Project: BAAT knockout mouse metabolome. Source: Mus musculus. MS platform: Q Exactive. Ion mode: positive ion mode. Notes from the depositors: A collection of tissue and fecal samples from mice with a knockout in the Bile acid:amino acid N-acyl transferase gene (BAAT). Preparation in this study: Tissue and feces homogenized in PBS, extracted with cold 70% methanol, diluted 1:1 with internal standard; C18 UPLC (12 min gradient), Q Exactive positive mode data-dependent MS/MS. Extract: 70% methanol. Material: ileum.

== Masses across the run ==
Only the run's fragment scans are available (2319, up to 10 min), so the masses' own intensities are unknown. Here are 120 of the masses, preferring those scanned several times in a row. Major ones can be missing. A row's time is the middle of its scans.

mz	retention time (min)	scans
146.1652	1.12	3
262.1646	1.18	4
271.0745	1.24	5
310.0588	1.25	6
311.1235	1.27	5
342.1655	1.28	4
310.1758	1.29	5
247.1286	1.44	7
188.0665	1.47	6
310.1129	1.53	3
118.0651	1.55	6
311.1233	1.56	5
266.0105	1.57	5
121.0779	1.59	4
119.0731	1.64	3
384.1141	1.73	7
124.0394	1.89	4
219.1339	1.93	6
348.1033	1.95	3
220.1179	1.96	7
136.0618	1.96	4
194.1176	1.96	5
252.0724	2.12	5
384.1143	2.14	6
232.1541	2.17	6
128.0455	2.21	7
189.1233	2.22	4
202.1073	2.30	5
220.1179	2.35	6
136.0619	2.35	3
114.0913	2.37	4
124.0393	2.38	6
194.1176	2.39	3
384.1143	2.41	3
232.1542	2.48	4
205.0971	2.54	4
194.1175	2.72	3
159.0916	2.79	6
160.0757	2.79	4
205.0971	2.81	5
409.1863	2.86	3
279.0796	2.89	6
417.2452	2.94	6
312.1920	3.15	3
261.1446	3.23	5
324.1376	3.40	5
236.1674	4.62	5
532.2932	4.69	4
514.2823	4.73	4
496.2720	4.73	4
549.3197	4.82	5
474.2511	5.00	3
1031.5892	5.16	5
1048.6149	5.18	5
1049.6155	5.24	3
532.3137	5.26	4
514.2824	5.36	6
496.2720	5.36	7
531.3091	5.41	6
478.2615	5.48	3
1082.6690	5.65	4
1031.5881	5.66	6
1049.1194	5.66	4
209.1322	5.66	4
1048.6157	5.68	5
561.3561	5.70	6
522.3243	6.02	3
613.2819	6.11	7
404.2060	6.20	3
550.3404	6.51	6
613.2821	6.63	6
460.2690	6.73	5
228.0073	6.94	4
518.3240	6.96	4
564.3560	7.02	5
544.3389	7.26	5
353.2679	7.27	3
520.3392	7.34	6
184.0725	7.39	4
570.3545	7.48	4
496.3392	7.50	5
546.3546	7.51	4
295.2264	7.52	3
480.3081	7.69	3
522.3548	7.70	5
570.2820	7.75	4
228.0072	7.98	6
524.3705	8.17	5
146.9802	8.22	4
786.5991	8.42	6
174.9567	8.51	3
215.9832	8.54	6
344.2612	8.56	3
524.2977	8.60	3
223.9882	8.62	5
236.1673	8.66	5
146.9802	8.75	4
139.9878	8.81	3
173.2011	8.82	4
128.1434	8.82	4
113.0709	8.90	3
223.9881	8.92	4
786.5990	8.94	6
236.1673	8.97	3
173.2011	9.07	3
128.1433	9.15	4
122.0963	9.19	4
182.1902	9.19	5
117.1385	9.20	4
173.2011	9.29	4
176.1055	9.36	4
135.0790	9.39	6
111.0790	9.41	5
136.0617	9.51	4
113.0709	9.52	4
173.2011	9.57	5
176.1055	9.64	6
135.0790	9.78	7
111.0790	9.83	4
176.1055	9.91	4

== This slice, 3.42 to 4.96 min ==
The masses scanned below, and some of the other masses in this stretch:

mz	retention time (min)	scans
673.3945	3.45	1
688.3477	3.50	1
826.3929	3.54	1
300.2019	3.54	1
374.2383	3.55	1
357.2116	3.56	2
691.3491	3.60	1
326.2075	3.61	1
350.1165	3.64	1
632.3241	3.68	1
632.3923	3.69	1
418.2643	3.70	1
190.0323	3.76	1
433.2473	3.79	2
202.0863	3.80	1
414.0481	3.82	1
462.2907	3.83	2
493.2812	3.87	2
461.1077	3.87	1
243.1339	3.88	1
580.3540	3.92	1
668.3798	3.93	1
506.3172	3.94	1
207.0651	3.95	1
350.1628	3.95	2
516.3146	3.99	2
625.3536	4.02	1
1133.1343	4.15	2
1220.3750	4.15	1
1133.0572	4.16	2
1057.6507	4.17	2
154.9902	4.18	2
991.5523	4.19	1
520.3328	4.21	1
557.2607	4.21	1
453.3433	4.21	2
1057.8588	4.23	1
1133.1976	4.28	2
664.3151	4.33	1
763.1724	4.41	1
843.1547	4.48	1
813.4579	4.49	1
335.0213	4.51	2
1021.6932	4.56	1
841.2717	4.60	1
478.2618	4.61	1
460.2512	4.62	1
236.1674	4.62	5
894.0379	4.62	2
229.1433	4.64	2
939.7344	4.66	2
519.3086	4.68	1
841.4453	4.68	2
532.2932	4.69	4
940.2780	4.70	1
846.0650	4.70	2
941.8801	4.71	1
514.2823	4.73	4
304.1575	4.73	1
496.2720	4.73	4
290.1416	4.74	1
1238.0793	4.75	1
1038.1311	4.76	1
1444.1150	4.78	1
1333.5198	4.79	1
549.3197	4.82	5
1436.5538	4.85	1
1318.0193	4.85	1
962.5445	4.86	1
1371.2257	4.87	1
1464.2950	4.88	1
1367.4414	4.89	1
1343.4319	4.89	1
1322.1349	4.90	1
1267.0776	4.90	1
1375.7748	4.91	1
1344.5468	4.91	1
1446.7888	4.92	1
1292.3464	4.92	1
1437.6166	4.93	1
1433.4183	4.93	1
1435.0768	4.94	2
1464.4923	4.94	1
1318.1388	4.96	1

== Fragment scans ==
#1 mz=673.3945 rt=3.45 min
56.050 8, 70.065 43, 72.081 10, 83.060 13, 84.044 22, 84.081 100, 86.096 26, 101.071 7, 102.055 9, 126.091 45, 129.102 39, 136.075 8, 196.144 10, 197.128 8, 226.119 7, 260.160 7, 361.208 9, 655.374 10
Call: Low-mass fragments fit 136.075 C8H10NO+, 129.102 C6H13N2O+, 126.091 C7H12NO+, 102.055 C4H8NO2+, 101.071 C4H9N2O+, 86.096 C5H12N+, 84.081 C5H10N+, 84.044 C4H6NO+, 83.060 C4H7N2+, 72.081 C4H10N+, 70.065 C4H8N+, 56.050 C3H6N+. Commonly read as 86.096 (leucine or isoleucine immonium), 84.081 (lysine or pipecolate immonium), 84.044 (glutamate or glutamine fragment), though other structures fit. Candidate ion formulas, none certain: C39H53N4O6+ 0.08.

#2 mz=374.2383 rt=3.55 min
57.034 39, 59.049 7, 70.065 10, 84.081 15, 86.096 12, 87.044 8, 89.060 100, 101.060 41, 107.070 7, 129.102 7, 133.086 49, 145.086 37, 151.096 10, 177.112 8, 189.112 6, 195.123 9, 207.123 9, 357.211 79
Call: C15H36NO9+; most likely C15H32O9 as [M+NH4]+. No structure assigned.
Annotated peaks:
357.211 C15H33O9+ (loss of NH3)
195.123 C8H19O5+
189.112 C9H17O4+
177.112 C8H17O4+
151.096 C6H15O4+
145.086 C7H13O3+
133.086 C6H13O3+
107.070 C4H11O3+
101.060 C5H9O2+
89.060 C4H9O2+
87.044 C4H7O2+
59.049 C3H7O+
57.034 C3H5O+

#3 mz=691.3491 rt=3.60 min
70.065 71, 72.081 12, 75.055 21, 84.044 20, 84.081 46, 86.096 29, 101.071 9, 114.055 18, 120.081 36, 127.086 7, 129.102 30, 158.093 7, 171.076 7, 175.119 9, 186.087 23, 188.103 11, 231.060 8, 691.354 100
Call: C30H47N10O9+; most likely C30H46N10O9 as [M+H]+. No structure assigned.
Structure candidates for C30H46N10O9 [M+H]+, most likely first:
0.22 CC(=O)NC(C)C(=O)NCC(=O)NC(CCC(N)=O)C(=O)NC(C)C(=O)NC(Cc1ccccc1)C(=O)NC(CCCNC(=N)N)C(=O)O (in silico)
0.78 not listed
Annotated peaks:
691.354 precursor
231.060 C8H11N2O6+
188.103 C7H14N3O3+
186.087 C7H12N3O3+
175.119 C6H15N4O2+
171.076 C7H11N2O3+
158.093 C6H12N3O2+
129.102 C6H13N2O+
127.086 C6H11N2O+
120.081 C8H10N+
114.055 C5H8NO2+
101.071 C4H9N2O+
86.096 C5H12N+
84.081 C5H10N+
84.044 C4H6NO+
75.055 C2H7N2O+
72.081 C4H10N+
70.065 C4H8N+

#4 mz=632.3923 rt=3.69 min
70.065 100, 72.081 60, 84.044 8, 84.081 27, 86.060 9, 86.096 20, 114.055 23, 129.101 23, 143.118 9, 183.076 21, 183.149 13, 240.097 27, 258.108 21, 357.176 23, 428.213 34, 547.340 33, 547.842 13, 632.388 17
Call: Low-mass fragments fit 143.118 C7H15N2O+, 114.055 C5H8NO2+, 86.096 C5H12N+, 86.060 C4H8NO+, 84.081 C5H10N+, 84.044 C4H6NO+, 72.081 C4H10N+, 70.065 C4H8N+. Commonly read as 86.096 (leucine or isoleucine immonium), 84.081 (lysine or pipecolate immonium), 70.065 (proline immonium), though other structures fit.

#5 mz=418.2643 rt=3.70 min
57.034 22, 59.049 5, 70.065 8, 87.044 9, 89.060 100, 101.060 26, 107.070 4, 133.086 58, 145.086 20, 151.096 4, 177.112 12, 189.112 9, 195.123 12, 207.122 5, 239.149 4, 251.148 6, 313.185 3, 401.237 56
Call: C17H40NO10+; most likely C17H36O10 as [M+NH4]+. No structure assigned.
Structure candidates for C17H36O10 [M+NH4]+, most likely first:
0.08 OCCOCCOCCOCCOCCOCC(O)COCCOCCO (in silico)
0.07 OCCOCCOCCOCCOCC(O)COCCOCCOCCO (in silico)
0.85 not listed
Annotated peaks:
401.237 C17H37O10+ (loss of NH3)
239.149 C10H23O6+
207.122 C9H19O5+
195.123 C8H19O5+
189.112 C9H17O4+
177.112 C8H17O4+
151.096 C6H15O4+
145.086 C7H13O3+
133.086 C6H13O3+
101.060 C5H9O2+
89.060 C4H9O2+
87.044 C4H7O2+
59.049 C3H7O+
57.034 C3H5O+

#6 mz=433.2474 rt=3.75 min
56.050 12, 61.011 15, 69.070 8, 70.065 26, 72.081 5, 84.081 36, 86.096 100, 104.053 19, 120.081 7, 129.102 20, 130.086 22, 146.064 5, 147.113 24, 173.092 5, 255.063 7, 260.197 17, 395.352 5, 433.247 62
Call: C19H37N4O5S+; most likely C19H36N4O5S as [M+H]+. No structure assigned.
Annotated peaks:
433.247 precursor
260.197 C12H26N3O3+
173.092 C7H13N2O3+
147.113 C6H15N2O2+
146.064 C6H12NOS+
130.086 C6H12NO2+
129.102 C6H13N2O+
120.081 C8H10N+
104.053 C4H10NS+
86.096 C5H12N+
84.081 C5H10N+
72.081 C4H10N+
70.065 C4H8N+
69.070 C5H9+
61.011 C2H5S+
56.050 C3H6N+

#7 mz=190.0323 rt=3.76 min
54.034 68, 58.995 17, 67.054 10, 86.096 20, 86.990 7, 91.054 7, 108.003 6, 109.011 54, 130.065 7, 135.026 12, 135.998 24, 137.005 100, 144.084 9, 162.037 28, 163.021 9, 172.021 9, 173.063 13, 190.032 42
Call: The ion is C10H8NOS+.
Annotated peaks:
190.032 precursor
172.021 C10H6NS+ (loss of H2O)
163.021 C9H7OS+ (loss of HCN)
162.037 C9H8NS+ (loss of CO)
137.005 C7H5OS+ (loss of C3H3N)
135.998 C7H4OS+•
135.026 C8H7S+ (loss of C2HNO)
130.065 C9H8N+ (loss of COS)
109.011 C6H5S+ (loss of C4H3NO)
91.054 C7H7+ (loss of C3HNOS)
86.990 C3H3OS+
58.995 C2H3S+
54.034 C3H4N+

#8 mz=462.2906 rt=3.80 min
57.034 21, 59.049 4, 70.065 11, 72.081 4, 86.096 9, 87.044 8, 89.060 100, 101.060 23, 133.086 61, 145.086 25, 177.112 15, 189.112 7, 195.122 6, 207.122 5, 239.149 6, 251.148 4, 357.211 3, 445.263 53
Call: C19H44NO11+; most likely C19H40O11 as [M+NH4]+. No structure assigned. Class: Glycerolipids.
Structure candidates for C19H40O11 [M+NH4]+, most likely first:
0.06 OCCOCCOCCOCCOCC(O)COCCOCCOCCOCCO (in silico)
0.05 OCCOCCOCCOCCOCCOCC(O)COCCOCCOCCO (in silico)
0.89 not listed
Annotated peaks:
445.263 C19H41O11+ (loss of NH3)
239.149 C10H23O6+
207.122 C9H19O5+
195.122 C8H19O5+
189.112 C9H17O4+
177.112 C8H17O4+
145.086 C7H13O3+
133.086 C6H13O3+
101.060 C5H9O2+
89.060 C4H9O2+
87.044 C4H7O2+
57.034 C3H5O+

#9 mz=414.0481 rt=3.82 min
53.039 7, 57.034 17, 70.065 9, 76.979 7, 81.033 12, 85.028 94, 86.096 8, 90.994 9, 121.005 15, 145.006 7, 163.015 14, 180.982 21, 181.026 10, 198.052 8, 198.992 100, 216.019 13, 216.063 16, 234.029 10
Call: The ion is C12H23Cl3NO8+.
Annotated peaks:
234.029 C6H14Cl2NO4+
216.063 C6H15ClNO5+
216.019 C6H12Cl2NO3+
198.992 C6H9Cl2O3+
198.052 C6H13ClNO4+
181.026 C6H10ClO4+
180.982 C6H7Cl2O2+
163.015 C6H8ClO3+
145.006 C6H6ClO2+
121.005 C4H6ClO2+
90.994 C3H4ClO+
85.028 C4H5O2+
81.033 C5H5O+
76.979 C2H2ClO+
57.034 C3H5O+
53.039 C4H5+

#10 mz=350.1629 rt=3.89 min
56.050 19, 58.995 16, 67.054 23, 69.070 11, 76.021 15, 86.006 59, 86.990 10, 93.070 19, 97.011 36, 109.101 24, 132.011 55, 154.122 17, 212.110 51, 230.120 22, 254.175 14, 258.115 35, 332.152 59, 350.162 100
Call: C15H28NO6S+; most likely C15H27NO6S as [M+H]+. No structure assigned.
Structure candidates for C15H27NO6S [M+H]+, most likely first:
0.21 O=C(CCCCCCCC1NC(C(=O)O)CS1)OCC(O)CO (in silico)
0.79 not listed
Annotated peaks:
350.162 precursor
332.152 C15H26NO5S+ (loss of H2O)
258.115 C12H20NO3S+ (loss of C3H8O3)
254.175 C14H24NO3+ (loss of CH4O3S)
230.120 C11H20NO2S+
212.110 C11H18NOS+
154.122 C9H16NO+
132.011 C4H6NO2S+
109.101 C8H13+
97.011 C5H5S+
93.070 C7H9+
86.990 C3H3OS+
86.006 C3H4NS+
76.021 C2H6NS+
69.070 C5H9+
67.054 C5H7+
58.995 C2H3S+
56.050 C3H6N+

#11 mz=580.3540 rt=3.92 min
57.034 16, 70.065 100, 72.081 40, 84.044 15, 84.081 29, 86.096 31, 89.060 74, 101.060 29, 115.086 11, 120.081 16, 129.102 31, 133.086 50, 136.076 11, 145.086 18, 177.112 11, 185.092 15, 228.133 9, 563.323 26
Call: Low-mass fragments fit 145.086 C7H13O3+, 136.076 C8H10NO+, 133.086 C6H13O3+, 120.081 C8H10N+, 115.086 C5H11N2O+, 101.060 C5H9O2+, 89.060 C4H9O2+, 86.096 C5H12N+, 84.081 C5H10N+, 84.044 C4H6NO+, 72.081 C4H10N+, 70.065 C4H8N+, 57.034 C3H5O+. Commonly read as 133.086 (polyethylene glycol unit), 120.081 (phenylalanine immonium), 89.060 (polyethylene glycol unit), though other structures fit.

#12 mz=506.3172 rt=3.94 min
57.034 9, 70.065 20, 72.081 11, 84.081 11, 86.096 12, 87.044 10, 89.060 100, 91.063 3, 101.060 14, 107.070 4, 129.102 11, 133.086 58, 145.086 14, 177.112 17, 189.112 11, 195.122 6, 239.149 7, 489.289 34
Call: C21H48NO12+; most likely C21H44O12 as [M+NH4]+. No structure assigned.
Structure candidates for C21H44O12 [M+NH4]+, most likely first:
0.06 OCCOCCOCCOCCOCCOCC(O)COCCOCCOCCOCCO (in silico)
0.06 OCCOCCOCCOCCOCCOCCOCC(O)COCCOCCOCCO (in silico)
0.88 not listed
Annotated peaks:
489.289 C21H45O12+ (loss of NH3)
239.149 C10H23O6+
195.122 C8H19O5+
189.112 C9H17O4+
177.112 C8H17O4+
145.086 C7H13O3+
133.086 C6H13O3+
107.070 C4H11O3+
101.060 C5H9O2+
89.060 C4H9O2+
87.044 C4H7O2+
57.034 C3H5O+

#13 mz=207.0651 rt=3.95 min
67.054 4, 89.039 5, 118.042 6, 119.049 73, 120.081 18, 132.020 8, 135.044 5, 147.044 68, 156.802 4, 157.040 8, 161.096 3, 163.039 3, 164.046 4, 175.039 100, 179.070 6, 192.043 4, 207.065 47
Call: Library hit: Sinapic acid; C11H12O5; [M+H-H2O]+; c1c(C=CC(=O)O)cc(OC)c(O)c1OC.
Annotated peaks:
207.065 precursor
179.070 C10H11O3+ (loss of CO)
175.039 C10H7O3+ (loss of CH4O)
147.044 C9H7O2+ coumaroyl acylium
119.049 C8H7O+ (loss of C3H4O3)

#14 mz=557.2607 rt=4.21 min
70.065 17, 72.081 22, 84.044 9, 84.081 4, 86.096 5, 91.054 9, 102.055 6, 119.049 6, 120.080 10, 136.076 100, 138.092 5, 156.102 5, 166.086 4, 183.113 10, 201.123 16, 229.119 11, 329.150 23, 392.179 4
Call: C28H37N4O8+; most likely C28H36N4O8 as [M+H]+. No structure assigned. Class: Polypeptides.
Structure candidates for C28H36N4O8 [M+H]+, most likely first:
0.20 CC(C)C(NC(=O)C(N)CCC(=O)O)C(=O)NC(Cc1ccc(O)cc1)C(=O)NC(Cc1ccccc1)C(=O)O (in silico)
0.80 not listed
Annotated peaks:
329.150 C18H21N2O4+
229.119 C10H17N2O4+
201.123 C9H17N2O3+
183.113 C9H15N2O2+
156.102 C8H14NO2+
138.092 C8H12NO+
136.076 C8H10NO+
120.080 C8H10N+
119.049 C8H7O+
102.055 C4H8NO2+
91.054 C7H7+
86.096 C5H12N+
84.081 C5H10N+
84.044 C4H6NO+
72.081 C4H10N+
70.065 C4H8N+

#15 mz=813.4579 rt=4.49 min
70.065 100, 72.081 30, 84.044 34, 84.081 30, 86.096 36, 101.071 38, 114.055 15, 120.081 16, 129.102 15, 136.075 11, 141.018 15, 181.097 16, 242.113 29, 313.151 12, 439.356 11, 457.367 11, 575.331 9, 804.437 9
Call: Low-mass fragments fit 141.018 C6H5O4+, 136.075 C8H10NO+, 129.102 C6H13N2O+, 120.081 C8H10N+, 114.055 C5H8NO2+, 101.071 C4H9N2O+, 86.096 C5H12N+, 84.081 C5H10N+, 84.044 C4H6NO+, 72.081 C4H10N+, 70.065 C4H8N+. Commonly read as 120.081 (phenylalanine immonium), 86.096 (leucine or isoleucine immonium), 84.081 (lysine or pipecolate immonium), though other structures fit.

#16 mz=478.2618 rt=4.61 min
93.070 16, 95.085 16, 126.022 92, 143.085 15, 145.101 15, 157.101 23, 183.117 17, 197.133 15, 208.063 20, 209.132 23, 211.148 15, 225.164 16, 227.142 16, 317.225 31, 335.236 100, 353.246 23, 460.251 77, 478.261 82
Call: The ion is C26H40NO5S+.
Annotated peaks:
478.261 precursor
460.251 C26H38NO4S+ (loss of H2O)
353.246 C24H33O2+
335.236 C24H31O+
317.225 C24H29+
227.142 C16H19O+
225.164 C17H21+
211.148 C16H19+
209.132 C16H17+
208.063 C7H14NO4S+
197.133 C15H17+
183.117 C14H15+
157.101 C12H13+
145.101 C11H13+
143.085 C11H11+
126.022 C2H8NO3S+
95.085 C7H11+
93.070 C7H9+

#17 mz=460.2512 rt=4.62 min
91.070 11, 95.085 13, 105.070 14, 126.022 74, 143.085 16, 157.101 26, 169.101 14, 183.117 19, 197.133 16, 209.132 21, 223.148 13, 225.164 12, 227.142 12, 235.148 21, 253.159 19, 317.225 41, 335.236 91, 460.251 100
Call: Ion formula probably C26H38NO4S+.
Annotated peaks:
460.251 precursor
335.236 C24H31O+
253.159 C18H21O+
235.148 C18H19+
227.142 C16H19O+
225.164 C17H21+
223.148 C17H19+
209.132 C16H17+
197.133 C15H17+
183.117 C14H15+
169.101 C13H13+
157.101 C12H13+
143.085 C11H11+
126.022 C2H8NO3S+
105.070 C8H9+
95.085 C7H11+

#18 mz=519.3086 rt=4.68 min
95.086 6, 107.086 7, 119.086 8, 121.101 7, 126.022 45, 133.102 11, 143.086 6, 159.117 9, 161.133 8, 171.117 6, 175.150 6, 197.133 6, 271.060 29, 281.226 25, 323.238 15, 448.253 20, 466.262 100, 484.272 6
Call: C25H47N2O7S+; most likely C25H43NO7S as [M+NH4]+. No structure assigned. Class: Steroids and steroid derivatives.
Structure candidates for C25H43NO7S [M+NH4]+, most likely first:
0.16 CC(CC(=O)NCCS(=O)(=O)O)C1CCC2C3C(O)CC4CC(O)CCC4(C)C3CC(O)C12C
0.12 CC(CC(=O)NCCS(=O)(=O)O)C1CCC2C3C(O)C(O)C4CC(O)CCC4(C)C3CCC12C (in silico)
0.04 CC12CCC(O)CC1CC(O)C1C2CC(O)C2(C)C(CCCC(=O)NCCS(=O)(=O)O)CCC12
0.68 not listed
Annotated peaks:
484.272 C25H42NO6S+ (loss of H2O + NH3)
466.262 C25H40NO5S+ (loss of 2 H2O + NH3)
281.226 C21H29+
197.133 C15H17+
171.117 C13H15+
161.133 C12H17+
159.117 C12H15+
143.086 C11H11+
133.102 C10H13+
126.022 C2H8NO3S+
121.101 C9H13+
119.086 C9H11+
107.086 C8H11+
95.086 C7H11+

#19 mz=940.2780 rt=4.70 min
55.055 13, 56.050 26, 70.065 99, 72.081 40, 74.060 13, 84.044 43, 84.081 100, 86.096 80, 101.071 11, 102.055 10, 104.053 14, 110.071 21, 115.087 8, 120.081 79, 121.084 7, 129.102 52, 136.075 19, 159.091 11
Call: Low-mass fragments fit 159.091 C10H11N2+, 136.075 C8H10NO+, 129.102 C6H13N2O+, 120.081 C8H10N+, 115.087 C5H11N2O+, 110.071 C5H8N3+, 102.055 C4H8NO2+, 101.071 C4H9N2O+, 86.096 C5H12N+, 84.081 C5H10N+, 84.044 C4H6NO+, 74.060 C3H8NO+, 72.081 C4H10N+, 70.065 C4H8N+, 56.050 C3H6N+, 55.055 C4H7+. Commonly read as 136.075 (tyrosine immonium), 120.081 (phenylalanine immonium), 110.071 (histidine immonium), though other structures fit.

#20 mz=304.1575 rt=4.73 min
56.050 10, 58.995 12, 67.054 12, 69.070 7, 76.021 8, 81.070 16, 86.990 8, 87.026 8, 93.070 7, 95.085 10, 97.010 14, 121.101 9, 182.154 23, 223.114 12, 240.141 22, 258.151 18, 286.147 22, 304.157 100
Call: C14H26NO4S+; most likely C14H25NO4S as [M+H]+. No structure assigned. Class: Carboxylic acids and derivatives.
Structure candidates for C14H25NO4S [M+H]+, most likely first:
0.15 O=C(O)CCCCCCCCCC1NC(C(=O)O)CS1 (in silico)
0.85 not listed
Annotated peaks:
304.157 precursor
286.147 C14H24NO3S+ (loss of H2O)
258.151 C13H24NO2S+ (loss of CH2O2)
240.141 C13H22NOS+ (loss of CH2O2 + H2O)
223.114 C13H19OS+
182.154 C11H20NO+
121.101 C9H13+
97.010 C5H5S+
95.085 C7H11+
93.070 C7H9+
87.026 C4H7S+
86.990 C3H3OS+
81.070 C6H9+
76.021 C2H6NS+
69.070 C5H9+
67.054 C5H7+
58.995 C2H3S+
56.050 C3H6N+

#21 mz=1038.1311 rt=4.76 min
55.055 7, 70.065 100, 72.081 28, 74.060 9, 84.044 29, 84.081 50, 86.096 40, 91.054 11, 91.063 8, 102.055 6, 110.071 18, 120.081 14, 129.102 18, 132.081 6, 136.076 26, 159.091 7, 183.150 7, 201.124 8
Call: Low-mass fragments fit 159.091 C10H11N2+, 136.076 C8H10NO+, 132.081 C9H10N+, 129.102 C6H13N2O+, 120.081 C8H10N+, 110.071 C5H8N3+, 102.055 C4H8NO2+, 91.054 C7H7+, 86.096 C5H12N+, 84.081 C5H10N+, 84.044 C4H6NO+, 74.060 C3H8NO+, 72.081 C4H10N+, 70.065 C4H8N+, 55.055 C4H7+. Commonly read as 136.076 (tyrosine immonium), 110.071 (histidine immonium), 86.096 (leucine or isoleucine immonium), though other structures fit.

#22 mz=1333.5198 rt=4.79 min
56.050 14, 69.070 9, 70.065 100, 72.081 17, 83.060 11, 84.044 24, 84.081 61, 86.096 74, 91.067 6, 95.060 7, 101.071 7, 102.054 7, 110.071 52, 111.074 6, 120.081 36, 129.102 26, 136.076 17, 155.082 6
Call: C64H82N10NaO16S2+; most likely C32H41N5O8S as [2M+Na]+. No structure assigned. Another ion of the same compound would help confirm this.
Annotated peaks:
155.082 C7H11N2O2+
136.076 C8H10NO+
129.102 C6H13N2O+
120.081 C8H10N+
110.071 C5H8N3+
102.054 C4H8NO2+
101.071 C4H9N2O+
95.060 C5H7N2+
86.096 C5H12N+
84.081 C5H10N+
84.044 C4H6NO+
83.060 C4H7N2+
72.081 C4H10N+
70.065 C4H8N+
69.070 C5H9+
56.050 C3H6N+

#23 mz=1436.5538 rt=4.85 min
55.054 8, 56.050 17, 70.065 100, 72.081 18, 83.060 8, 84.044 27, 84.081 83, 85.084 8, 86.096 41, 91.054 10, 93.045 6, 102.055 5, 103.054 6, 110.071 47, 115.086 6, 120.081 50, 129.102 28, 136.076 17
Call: Low-mass fragments fit 136.076 C8H10NO+, 129.102 C6H13N2O+, 120.081 C8H10N+, 115.086 C5H11N2O+, 110.071 C5H8N3+, 103.054 C8H7+, 102.055 C4H8NO2+, 93.045 C5H5N2+, 91.054 C7H7+, 86.096 C5H12N+, 84.081 C5H10N+, 84.044 C4H6NO+, 83.060 C4H7N2+, 72.081 C4H10N+, 70.065 C4H8N+, 56.050 C3H6N+, 55.054 C4H7+. Commonly read as 136.076 (tyrosine immonium), 120.081 (phenylalanine immonium), 110.071 (histidine immonium), though other structures fit.

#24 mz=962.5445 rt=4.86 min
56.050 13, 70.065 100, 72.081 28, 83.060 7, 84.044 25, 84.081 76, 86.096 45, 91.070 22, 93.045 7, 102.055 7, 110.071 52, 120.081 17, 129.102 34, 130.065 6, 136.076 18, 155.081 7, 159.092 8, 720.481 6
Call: Low-mass fragments fit 159.092 C10H11N2+, 136.076 C8H10NO+, 130.065 C9H8N+, 129.102 C6H13N2O+, 120.081 C8H10N+, 110.071 C5H8N3+, 102.055 C4H8NO2+, 93.045 C5H5N2+, 86.096 C5H12N+, 84.081 C5H10N+, 84.044 C4H6NO+, 83.060 C4H7N2+, 72.081 C4H10N+, 70.065 C4H8N+, 56.050 C3H6N+. Commonly read as 136.076 (tyrosine immonium), 120.081 (phenylalanine immonium), 110.071 (histidine immonium), though other structures fit.

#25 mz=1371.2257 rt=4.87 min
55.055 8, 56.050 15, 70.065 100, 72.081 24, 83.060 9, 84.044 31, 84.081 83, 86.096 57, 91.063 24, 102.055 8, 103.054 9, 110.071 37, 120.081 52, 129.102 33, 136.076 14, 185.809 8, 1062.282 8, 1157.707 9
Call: Low-mass fragments fit 136.076 C8H10NO+, 129.102 C6H13N2O+, 120.081 C8H10N+, 110.071 C5H8N3+, 103.054 C8H7+, 102.055 C4H8NO2+, 86.096 C5H12N+, 84.081 C5H10N+, 84.044 C4H6NO+, 83.060 C4H7N2+, 72.081 C4H10N+, 70.065 C4H8N+, 56.050 C3H6N+, 55.055 C4H7+. Commonly read as 120.081 (phenylalanine immonium), 110.071 (histidine immonium), 86.096 (leucine or isoleucine immonium), though other structures fit.

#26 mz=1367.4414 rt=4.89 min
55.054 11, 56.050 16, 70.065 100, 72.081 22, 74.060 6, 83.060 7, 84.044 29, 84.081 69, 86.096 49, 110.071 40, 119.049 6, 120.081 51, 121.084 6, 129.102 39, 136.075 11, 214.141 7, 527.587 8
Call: Low-mass fragments fit 136.075 C8H10NO+, 129.102 C6H13N2O+, 120.081 C8H10N+, 110.071 C5H8N3+, 86.096 C5H12N+, 84.081 C5H10N+, 84.044 C4H6NO+, 83.060 C4H7N2+, 74.060 C3H8NO+, 72.081 C4H10N+, 70.065 C4H8N+, 56.050 C3H6N+, 55.054 C4H7+. Commonly read as 120.081 (phenylalanine immonium), 110.071 (histidine immonium), 86.096 (leucine or isoleucine immonium), though other structures fit.

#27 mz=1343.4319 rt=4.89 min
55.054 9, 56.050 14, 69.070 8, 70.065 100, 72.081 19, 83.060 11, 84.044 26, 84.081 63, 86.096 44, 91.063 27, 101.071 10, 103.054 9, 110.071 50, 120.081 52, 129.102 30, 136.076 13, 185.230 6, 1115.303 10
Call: Low-mass fragments fit 136.076 C8H10NO+, 129.102 C6H13N2O+, 120.081 C8H10N+, 110.071 C5H8N3+, 103.054 C8H7+, 101.071 C4H9N2O+, 86.096 C5H12N+, 84.081 C5H10N+, 84.044 C4H6NO+, 83.060 C4H7N2+, 72.081 C4H10N+, 70.065 C4H8N+, 69.070 C5H9+, 56.050 C3H6N+, 55.054 C4H7+. Commonly read as 120.081 (phenylalanine immonium), 110.071 (histidine immonium), 86.096 (leucine or isoleucine immonium), though other structures fit.

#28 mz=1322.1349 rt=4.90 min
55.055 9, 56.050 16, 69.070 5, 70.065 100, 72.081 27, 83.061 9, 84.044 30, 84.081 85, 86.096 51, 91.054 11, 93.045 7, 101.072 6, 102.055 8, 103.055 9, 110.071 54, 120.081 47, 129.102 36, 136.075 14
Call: Low-mass fragments fit 136.075 C8H10NO+, 129.102 C6H13N2O+, 120.081 C8H10N+, 110.071 C5H8N3+, 102.055 C4H8NO2+, 93.045 C5H5N2+, 91.054 C7H7+, 86.096 C5H12N+, 84.081 C5H10N+, 84.044 C4H6NO+, 83.061 C4H7N2+, 72.081 C4H10N+, 70.065 C4H8N+, 69.070 C5H9+, 56.050 C3H6N+. Commonly read as 120.081 (phenylalanine immonium), 110.071 (histidine immonium), 86.096 (leucine or isoleucine immonium), though other structures fit.

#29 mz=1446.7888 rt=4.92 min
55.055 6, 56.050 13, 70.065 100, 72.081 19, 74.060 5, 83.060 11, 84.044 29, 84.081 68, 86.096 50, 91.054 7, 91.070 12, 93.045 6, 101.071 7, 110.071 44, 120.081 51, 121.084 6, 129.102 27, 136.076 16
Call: Low-mass fragments fit 136.076 C8H10NO+, 129.102 C6H13N2O+, 120.081 C8H10N+, 110.071 C5H8N3+, 101.071 C4H9N2O+, 93.045 C5H5N2+, 91.054 C7H7+, 86.096 C5H12N+, 84.081 C5H10N+, 84.044 C4H6NO+, 83.060 C4H7N2+, 74.060 C3H8NO+, 72.081 C4H10N+, 70.065 C4H8N+, 56.050 C3H6N+, 55.055 C4H7+. Commonly read as 136.076 (tyrosine immonium), 120.081 (phenylalanine immonium), 110.071 (histidine immonium), though other structures fit.

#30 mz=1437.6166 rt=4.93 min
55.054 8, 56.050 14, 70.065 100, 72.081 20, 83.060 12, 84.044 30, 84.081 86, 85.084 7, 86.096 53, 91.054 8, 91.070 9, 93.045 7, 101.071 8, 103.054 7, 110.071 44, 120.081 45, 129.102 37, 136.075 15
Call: Low-mass fragments fit 136.075 C8H10NO+, 129.102 C6H13N2O+, 120.081 C8H10N+, 110.071 C5H8N3+, 103.054 C8H7+, 101.071 C4H9N2O+, 93.045 C5H5N2+, 91.054 C7H7+, 86.096 C5H12N+, 84.081 C5H10N+, 84.044 C4H6NO+, 83.060 C4H7N2+, 72.081 C4H10N+, 70.065 C4H8N+, 56.050 C3H6N+, 55.054 C4H7+. Commonly read as 136.075 (tyrosine immonium), 120.081 (phenylalanine immonium), 110.071 (histidine immonium), though other structures fit.

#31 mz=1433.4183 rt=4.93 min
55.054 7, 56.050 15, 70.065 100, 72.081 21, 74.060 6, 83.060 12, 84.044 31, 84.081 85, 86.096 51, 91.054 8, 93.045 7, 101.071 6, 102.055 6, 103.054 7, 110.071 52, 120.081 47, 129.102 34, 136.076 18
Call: Low-mass fragments fit 136.076 C8H10NO+, 129.102 C6H13N2O+, 120.081 C8H10N+, 110.071 C5H8N3+, 103.054 C8H7+, 102.055 C4H8NO2+, 101.071 C4H9N2O+, 93.045 C5H5N2+, 91.054 C7H7+, 86.096 C5H12N+, 84.081 C5H10N+, 84.044 C4H6NO+, 83.060 C4H7N2+, 74.060 C3H8NO+, 72.081 C4H10N+, 70.065 C4H8N+, 56.050 C3H6N+, 55.054 C4H7+. Commonly read as 136.076 (tyrosine immonium), 120.081 (phenylalanine immonium), 110.071 (histidine immonium), though other structures fit.

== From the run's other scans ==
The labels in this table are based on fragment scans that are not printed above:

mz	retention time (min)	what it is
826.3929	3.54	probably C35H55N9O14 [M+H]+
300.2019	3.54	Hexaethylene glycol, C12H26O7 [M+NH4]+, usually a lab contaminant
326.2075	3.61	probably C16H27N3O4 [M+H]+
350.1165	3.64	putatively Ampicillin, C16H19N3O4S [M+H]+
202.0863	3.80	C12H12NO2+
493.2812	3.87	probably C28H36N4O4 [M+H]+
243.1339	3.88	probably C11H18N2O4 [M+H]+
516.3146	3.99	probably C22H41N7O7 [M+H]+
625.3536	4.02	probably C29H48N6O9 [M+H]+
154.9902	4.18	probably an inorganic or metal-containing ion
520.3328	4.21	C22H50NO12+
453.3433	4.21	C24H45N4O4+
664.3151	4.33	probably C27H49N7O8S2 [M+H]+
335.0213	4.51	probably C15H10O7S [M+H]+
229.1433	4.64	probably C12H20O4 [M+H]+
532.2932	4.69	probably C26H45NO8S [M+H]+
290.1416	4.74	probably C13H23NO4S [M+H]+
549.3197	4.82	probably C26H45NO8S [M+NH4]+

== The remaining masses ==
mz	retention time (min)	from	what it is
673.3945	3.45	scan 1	unlabelled
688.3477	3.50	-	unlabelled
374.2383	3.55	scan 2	probably C15H32O9 [M+NH4]+, in a PEG-type series, so probably a contaminant
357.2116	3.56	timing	probably [M+H]+ of the molecule that gives 374.2383 (C15H32O9), in a PEG-type series, so probably a contaminant
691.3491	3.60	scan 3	probably C30H46N10O9 [M+H]+
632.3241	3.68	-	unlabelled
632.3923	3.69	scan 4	unlabelled
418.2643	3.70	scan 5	probably C17H36O10 [M+NH4]+, in a PEG-type series, so probably a contaminant
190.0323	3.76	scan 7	C10H8NOS+
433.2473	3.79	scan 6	probably C19H36N4O5S [M+H]+
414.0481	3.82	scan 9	C12H23Cl3NO8+
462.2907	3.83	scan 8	probably C19H40O11 [M+NH4]+, in a PEG-type series, so probably a contaminant
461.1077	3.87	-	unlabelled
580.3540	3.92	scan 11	unlabelled
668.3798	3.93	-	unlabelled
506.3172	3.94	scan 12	probably C21H44O12 [M+NH4]+, in a PEG-type series, so probably a contaminant
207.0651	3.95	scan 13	putatively Sinapic acid, C11H12O5 [M+H-H2O]+
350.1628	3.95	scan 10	probably C15H27NO6S [M+H]+
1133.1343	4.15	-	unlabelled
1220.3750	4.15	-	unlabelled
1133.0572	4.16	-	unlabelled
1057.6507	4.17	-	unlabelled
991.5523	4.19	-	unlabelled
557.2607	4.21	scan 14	probably C28H36N4O8 [M+H]+
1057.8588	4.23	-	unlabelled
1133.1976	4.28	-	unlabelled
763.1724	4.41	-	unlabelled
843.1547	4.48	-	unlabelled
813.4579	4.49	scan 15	unlabelled
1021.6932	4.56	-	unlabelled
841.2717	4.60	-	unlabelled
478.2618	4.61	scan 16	C26H40NO5S+
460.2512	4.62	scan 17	tentatively C26H38NO4S+
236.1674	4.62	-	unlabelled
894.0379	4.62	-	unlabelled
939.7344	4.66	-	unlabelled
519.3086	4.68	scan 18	probably C25H43NO7S [M+NH4]+
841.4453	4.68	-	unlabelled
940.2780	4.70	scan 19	unlabelled
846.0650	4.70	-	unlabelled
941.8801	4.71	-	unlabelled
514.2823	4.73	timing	probably [M+H-H2O]+ of the molecule that gives 532.2932 (C26H45NO8S)
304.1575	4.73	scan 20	probably C14H25NO4S [M+H]+
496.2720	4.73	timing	probably [M+H-2H2O]+ of the molecule that gives 532.2932 (C26H45NO8S)
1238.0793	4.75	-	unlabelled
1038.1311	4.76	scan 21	unlabelled
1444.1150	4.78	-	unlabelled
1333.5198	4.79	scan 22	probably C32H41N5O8S [2M+Na]+
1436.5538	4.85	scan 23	unlabelled
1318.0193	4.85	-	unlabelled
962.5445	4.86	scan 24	unlabelled
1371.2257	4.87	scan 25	unlabelled
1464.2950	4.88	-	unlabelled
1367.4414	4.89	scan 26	unlabelled
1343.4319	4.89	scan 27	unlabelled
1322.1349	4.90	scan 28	unlabelled
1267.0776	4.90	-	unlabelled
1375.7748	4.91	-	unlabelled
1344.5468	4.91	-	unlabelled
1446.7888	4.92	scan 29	unlabelled
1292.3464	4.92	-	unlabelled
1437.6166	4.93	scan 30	unlabelled
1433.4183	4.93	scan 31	unlabelled
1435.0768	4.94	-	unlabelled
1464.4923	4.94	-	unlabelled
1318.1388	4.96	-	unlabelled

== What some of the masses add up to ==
- At 3.55 min, 2 masses probably come from one molecule, C15H32O9, in a PEG-type series, so probably a contaminant: 374.2383 [M+NH4]+ and 357.2116 [M+H]+.
- At 4.69 min, 3 masses probably come from one molecule, C26H45NO8S: 532.2932 [M+H]+, 514.2823 [M+H-H2O]+ and 496.2720 [M+H-2H2O]+.